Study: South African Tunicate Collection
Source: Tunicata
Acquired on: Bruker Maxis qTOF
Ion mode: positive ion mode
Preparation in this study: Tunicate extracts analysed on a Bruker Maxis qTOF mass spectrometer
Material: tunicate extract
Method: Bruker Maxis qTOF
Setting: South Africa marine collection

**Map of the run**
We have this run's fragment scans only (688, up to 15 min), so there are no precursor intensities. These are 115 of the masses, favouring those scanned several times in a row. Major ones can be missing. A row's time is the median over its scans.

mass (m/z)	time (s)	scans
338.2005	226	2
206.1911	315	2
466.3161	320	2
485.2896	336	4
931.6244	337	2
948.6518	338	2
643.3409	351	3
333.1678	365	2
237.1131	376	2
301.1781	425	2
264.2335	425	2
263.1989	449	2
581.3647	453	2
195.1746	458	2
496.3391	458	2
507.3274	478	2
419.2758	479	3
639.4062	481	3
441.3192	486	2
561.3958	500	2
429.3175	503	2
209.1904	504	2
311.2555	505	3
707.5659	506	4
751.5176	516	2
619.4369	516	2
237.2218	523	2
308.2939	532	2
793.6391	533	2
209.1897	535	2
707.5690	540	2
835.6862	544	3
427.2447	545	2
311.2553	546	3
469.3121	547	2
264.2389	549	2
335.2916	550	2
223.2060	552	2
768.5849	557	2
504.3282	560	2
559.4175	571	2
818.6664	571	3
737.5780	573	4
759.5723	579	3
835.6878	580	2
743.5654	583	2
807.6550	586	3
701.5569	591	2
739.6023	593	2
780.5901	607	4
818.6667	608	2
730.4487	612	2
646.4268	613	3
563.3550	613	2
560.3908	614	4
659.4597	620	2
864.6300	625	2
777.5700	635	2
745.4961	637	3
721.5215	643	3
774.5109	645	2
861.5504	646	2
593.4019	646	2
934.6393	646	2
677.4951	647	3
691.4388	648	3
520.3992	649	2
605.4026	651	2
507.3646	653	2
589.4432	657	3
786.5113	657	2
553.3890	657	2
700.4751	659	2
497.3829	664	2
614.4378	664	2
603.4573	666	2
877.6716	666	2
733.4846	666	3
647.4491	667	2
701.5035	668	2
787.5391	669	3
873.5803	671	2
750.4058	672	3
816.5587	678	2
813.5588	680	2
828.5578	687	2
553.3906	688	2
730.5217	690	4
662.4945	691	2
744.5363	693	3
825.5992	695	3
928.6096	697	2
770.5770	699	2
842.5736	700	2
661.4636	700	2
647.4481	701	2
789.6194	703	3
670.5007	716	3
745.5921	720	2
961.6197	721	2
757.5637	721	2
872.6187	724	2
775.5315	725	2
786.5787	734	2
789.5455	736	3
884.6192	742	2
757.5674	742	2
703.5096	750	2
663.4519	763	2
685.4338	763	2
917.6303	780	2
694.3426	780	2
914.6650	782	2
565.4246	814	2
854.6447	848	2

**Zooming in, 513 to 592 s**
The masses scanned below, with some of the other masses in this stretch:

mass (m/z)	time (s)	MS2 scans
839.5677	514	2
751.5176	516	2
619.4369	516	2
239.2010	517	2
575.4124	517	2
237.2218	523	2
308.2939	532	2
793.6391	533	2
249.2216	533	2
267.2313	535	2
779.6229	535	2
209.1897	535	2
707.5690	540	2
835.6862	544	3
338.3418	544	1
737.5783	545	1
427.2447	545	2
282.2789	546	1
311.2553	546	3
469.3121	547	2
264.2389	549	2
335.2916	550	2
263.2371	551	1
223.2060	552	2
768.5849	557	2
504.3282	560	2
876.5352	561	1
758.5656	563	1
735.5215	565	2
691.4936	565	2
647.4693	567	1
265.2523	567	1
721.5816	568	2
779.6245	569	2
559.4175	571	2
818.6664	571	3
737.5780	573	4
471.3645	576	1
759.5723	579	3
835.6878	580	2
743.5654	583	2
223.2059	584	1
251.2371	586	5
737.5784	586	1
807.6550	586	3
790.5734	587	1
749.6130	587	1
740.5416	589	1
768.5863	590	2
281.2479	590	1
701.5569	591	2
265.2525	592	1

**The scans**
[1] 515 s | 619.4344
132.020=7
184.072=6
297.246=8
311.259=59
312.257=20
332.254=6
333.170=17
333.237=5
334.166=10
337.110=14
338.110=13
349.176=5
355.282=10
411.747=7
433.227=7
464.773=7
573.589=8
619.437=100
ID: Tentative composition C33H64O8P+. Estimated probability 0.53.
Peak formulas, by exact mass:
  311.259 = C19H35O3+
  349.176 = C16H30O6P+
  619.437 = precursor
Candidates for C33H63O8P [M+H]+, with the chance of each:
  CCCCCCC=CCCCCCCCC(=O)OC(COC(=O)CCCCCCCCCCCC)COP(=O)(O)OC (0.12)
  CCCCCCC=CCCCCCCCC(=O)OC(COC(=O)CCCCCCCCCCC)COP(=O)(O)OCC (0.05)
  something else (0.83)

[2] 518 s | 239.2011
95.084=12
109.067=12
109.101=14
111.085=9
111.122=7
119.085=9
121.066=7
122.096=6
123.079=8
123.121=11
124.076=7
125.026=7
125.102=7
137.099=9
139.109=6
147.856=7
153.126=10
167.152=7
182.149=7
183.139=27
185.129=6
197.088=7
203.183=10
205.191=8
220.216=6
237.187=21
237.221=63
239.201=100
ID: Tentative composition C15H27O2+.

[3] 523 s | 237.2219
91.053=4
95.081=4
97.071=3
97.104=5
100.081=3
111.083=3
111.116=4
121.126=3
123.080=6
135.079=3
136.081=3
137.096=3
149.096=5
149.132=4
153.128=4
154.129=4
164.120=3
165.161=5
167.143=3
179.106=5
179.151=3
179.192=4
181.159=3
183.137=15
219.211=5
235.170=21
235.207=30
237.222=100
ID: Tentative composition C16H29O+.

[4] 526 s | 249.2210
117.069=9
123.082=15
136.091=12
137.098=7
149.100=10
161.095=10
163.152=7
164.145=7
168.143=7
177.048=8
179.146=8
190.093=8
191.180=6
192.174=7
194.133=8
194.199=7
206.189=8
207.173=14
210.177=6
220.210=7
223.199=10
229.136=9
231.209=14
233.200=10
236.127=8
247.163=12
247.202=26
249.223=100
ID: Tentative composition C17H29O+.

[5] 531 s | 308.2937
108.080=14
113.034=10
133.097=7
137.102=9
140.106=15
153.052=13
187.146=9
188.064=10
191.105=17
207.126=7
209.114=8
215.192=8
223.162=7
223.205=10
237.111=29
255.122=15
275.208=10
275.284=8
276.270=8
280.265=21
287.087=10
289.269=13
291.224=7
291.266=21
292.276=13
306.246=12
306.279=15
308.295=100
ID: Tentative composition C20H38NO+. This scan alone may not settle the call.

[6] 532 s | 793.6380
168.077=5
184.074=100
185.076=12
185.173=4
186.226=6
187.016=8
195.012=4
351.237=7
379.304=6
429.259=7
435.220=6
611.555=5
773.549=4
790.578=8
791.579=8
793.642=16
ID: Ion C43H90N2O8P+, likely [M+NH4]+ of C43H86NO8P; structure open. This scan alone may not settle the call. Estimated probability 0.82.
Peak formulas, by exact mass:
  168.077 = C5H15NO3P+
  184.074 = C5H15NO4P+
  793.642 = precursor

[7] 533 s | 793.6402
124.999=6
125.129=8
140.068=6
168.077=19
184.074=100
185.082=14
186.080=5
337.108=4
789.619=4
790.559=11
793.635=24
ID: Ion C43H90N2O8P+, likely [M+NH4]+ of C43H86NO8P; structure open. Estimated probability 0.87.
Peak formulas, by exact mass:
  124.999 = C4HN2O3+
  184.074 = C5H15NO4P+
  185.082 = C9H13O4+

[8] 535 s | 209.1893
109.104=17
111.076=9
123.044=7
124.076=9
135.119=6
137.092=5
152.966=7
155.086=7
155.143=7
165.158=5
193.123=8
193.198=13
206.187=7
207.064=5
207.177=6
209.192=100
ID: The ion is C14H25O+. This scan alone may not settle the call.

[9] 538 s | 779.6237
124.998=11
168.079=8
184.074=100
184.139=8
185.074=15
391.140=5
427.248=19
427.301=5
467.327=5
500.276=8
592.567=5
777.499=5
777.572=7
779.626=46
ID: A weak lead: PC 34:0, C42H84NO8P, [M+NH4]+. This scan alone may not settle the call. Estimated probability 0.50.
Peak formulas, by exact mass:
  124.998 = C4HN2O3+
  168.079 = C5H15NO3P+
  184.074 = C5H15NO4P+
  467.327 = C22H48N2O6P+
  592.567 = C38H74NO3+
  779.626 = precursor

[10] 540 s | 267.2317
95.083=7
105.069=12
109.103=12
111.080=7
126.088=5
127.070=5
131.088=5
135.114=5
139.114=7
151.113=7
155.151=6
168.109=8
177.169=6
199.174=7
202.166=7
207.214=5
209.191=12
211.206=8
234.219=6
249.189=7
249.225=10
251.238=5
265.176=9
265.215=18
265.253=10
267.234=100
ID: The ion is C17H31O2+.

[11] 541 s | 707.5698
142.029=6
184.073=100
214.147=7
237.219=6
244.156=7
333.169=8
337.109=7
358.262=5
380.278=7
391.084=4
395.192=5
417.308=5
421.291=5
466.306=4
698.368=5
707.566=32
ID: A weak lead: PC O-30:1, C38H76NO7P, [M+NH4]+. Estimated probability 0.58.
Peak formulas, by exact mass:
  184.073 = C5H15NO4P+
  244.156 = C12H22NO4+
  707.566 = precursor

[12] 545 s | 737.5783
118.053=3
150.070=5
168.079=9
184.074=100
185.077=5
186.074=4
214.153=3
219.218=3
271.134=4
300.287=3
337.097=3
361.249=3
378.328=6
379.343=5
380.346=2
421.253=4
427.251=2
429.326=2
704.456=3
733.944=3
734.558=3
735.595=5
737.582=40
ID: Tentative composition C39H82N2O8P+. Estimated probability 0.72.
Peak formulas, by exact mass:
  168.079 = C5H15NO3P+
  184.074 = C5H15NO4P+
  737.582 = precursor

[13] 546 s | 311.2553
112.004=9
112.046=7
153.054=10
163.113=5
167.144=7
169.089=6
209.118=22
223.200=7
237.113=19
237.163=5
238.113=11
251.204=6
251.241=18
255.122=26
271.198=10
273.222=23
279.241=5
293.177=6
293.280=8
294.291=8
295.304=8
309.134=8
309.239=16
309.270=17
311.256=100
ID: Tentative composition C19H35O3+. This scan alone may not settle the call.

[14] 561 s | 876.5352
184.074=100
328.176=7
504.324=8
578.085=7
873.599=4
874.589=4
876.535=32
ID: [M+H]+ of C48H78NO11P; a weak lead is CCC=CCC(O)C=CC=CC=CC(O)CC=CCC=CCCC(=O)OCC(COP(=O)([O-])OCC[N+](C)(C)C)OC(=O)CCCCCCCCc1oc(CCC)c(C)c1C or something close to it. Estimated probability 0.51.
Peak formulas, by exact mass:
  184.074 = C5H15NO4P+
  328.176 = C16H26NO6+
  504.324 = C29H47NO4P+
  876.535 = precursor
Candidates for C48H78NO11P [M+H]+, with the chance of each:
  CCC=CCC(O)C=CC=CC=CC(O)CC=CCC=CCCC(=O)OCC(COP(=O)([O-])OCC[N+](C)(C)C)OC(=O)CCCCCCCCc1oc(CCC)c(C)c1C (0.20)
  CCC=CCC(O)C=CC=CCC=CC=CC(O)C=CCCCC(=O)OC(COC(=O)CCCCCCCCc1oc(CCC)c(C)c1C)COP(=O)([O-])OCC[N+](C)(C)C (0.10)
  CCC=CCC(O)C=CC=CCC=CC=CC(O)C=CCCCC(=O)OCC(COP(=O)([O-])OCC[N+](C)(C)C)OC(=O)CCCCCCCCc1oc(CCC)c(C)c1C (0.04)
  something else (0.66)

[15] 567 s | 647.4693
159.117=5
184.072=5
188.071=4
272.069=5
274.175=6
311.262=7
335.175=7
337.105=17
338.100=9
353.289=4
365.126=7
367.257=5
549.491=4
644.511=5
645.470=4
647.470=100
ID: Mass differences fit H3PO4 to 549.491. By mass alone: 159.117 C12H15+.

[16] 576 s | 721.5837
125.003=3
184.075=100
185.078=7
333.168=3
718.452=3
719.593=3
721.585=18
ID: Ion C39H82N2O7P+, likely [M+H]+ of C39H81N2O7P; structure open. Estimated probability 0.82.

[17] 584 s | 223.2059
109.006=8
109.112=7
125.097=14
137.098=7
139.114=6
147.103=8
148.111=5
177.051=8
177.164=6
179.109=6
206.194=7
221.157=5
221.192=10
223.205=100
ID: Tentative composition C15H27O+.

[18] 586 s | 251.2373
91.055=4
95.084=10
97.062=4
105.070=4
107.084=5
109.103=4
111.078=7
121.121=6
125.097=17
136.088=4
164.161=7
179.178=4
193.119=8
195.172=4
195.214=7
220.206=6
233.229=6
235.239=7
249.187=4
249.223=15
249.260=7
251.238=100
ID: Tentative composition C17H31O+.

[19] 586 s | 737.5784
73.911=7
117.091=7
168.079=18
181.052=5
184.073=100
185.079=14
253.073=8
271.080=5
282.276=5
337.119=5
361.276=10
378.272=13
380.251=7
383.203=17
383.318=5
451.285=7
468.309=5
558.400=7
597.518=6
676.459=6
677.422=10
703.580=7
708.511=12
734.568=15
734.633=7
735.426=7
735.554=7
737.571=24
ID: A weak lead: PC 31:0, C39H78NO8P, [M+NH4]+. Estimated probability 0.58.
Peak formulas, by exact mass:
  117.091 = C6H13O2+
  168.079 = C5H15NO3P+
  184.073 = C5H15NO4P+
  451.285 = C22H44O7P+
  468.309 = C22H47NO7P+
  597.518 = C35H69N2O5+

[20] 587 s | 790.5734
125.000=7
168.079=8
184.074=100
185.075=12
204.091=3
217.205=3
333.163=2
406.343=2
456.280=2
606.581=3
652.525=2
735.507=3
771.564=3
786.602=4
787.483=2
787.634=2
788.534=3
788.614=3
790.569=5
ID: The ion is C44H82NNaO7P+. Another ion of the same compound would help confirm this. Estimated probability 0.94.

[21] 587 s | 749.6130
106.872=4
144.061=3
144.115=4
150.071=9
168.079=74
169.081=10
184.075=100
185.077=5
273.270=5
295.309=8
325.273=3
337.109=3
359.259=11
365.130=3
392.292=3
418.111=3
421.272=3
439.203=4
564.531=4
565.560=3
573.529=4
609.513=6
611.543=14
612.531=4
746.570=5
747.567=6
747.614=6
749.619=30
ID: A weak lead: SM 36:0;O3, C41H85N2O7P, [M+H]+. Estimated probability 0.58.
Peak formulas, by exact mass:
  168.079 = C5H15NO3P+
  749.619 = precursor

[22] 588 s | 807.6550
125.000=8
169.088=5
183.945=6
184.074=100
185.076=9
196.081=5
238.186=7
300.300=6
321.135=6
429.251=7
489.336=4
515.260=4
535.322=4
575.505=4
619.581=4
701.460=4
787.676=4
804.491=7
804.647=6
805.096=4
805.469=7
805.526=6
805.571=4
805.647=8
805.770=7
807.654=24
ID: Tentative composition C44H92N2O8P+. Estimated probability 0.64.
Peak formulas, by exact mass:
  125.000 = C2H6O4P+
  184.074 = C5H15NO4P+
  807.654 = precursor

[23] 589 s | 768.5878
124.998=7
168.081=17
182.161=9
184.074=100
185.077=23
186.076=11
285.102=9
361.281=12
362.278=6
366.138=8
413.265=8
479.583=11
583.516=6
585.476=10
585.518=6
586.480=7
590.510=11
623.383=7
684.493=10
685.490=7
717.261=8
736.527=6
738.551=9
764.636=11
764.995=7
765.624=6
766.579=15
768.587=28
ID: [M+H]+ of PC O-36:4, C44H82NO7P (rule-based lipid annotation).
Peak formulas, by exact mass:
  168.081 = C12H10N+
  184.074 = C5H15NO4P+
  684.493 = C38H71NO7P+ (loss of C6H12)
  768.587 = precursor

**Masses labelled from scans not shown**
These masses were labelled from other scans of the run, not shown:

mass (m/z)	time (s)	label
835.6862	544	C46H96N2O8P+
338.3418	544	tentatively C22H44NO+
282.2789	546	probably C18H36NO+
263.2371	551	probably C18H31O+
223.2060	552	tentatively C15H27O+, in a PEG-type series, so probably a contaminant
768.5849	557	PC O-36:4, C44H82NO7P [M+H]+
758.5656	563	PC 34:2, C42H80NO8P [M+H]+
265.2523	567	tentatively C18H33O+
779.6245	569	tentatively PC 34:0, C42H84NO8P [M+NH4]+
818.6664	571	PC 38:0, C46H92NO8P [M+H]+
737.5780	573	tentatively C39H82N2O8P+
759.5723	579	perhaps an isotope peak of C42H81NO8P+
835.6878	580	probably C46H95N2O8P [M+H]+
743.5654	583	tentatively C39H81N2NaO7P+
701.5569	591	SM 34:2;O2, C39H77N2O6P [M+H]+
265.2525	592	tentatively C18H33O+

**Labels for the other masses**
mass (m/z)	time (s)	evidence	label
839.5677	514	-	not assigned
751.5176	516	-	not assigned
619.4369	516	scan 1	tentatively C33H64O8P+, in a PEG-type series, so probably a contaminant
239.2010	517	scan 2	tentatively C15H27O2+
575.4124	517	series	probably an ethoxylated polymer, in a series 44.026 Da apart in neutral mass
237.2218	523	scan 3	tentatively C16H29O+
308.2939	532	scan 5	tentatively C20H38NO+
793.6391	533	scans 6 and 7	probably C43H86NO8P [M+NH4]+
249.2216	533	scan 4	tentatively C17H29O+
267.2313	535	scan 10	probably C17H31O2+, in a PEG-type series, so probably a contaminant
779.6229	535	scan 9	tentatively PC 34:0, C42H84NO8P [M+NH4]+
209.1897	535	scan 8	probably C14H25O+
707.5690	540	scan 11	tentatively PC O-30:1, C38H76NO7P [M+NH4]+
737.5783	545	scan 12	tentatively C39H82N2O8P+
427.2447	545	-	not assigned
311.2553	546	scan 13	tentatively C19H35O3+
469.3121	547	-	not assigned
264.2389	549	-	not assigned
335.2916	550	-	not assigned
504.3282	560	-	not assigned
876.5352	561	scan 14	tentatively CCC=CCC(O)C=CC=CC=CC(O)CC=CCC=CCCC(=O)OCC(COP(=O)([O-])OCC[N+](C)(C)C)OC(=O)CCCCCCCCc1oc(CCC)c(C)c1C or an isomer, C48H78NO11P [M+H]+
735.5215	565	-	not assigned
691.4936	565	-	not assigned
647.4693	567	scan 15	not assigned
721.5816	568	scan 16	probably C39H81N2O7P [M+H]+
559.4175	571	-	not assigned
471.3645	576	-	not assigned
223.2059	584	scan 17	tentatively C15H27O+
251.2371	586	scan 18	tentatively C17H31O+
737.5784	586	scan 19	tentatively PC 31:0, C39H78NO8P [M+NH4]+
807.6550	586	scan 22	tentatively C44H92N2O8P+
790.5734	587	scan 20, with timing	probably [M+Na]+ of the molecule that gives 768.5863 (PC O-36:4)
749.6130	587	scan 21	tentatively SM 36:0;O3, C41H85N2O7P [M+H]+
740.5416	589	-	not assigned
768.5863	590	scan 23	PC O-36:4, C44H82NO7P [M+H]+
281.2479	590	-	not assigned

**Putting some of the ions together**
- At 590 s, 2 masses probably come from one molecule, PC O-36:4 (C44H82NO7P): 768.5863 [M+H]+ and 790.5734 [M+Na]+.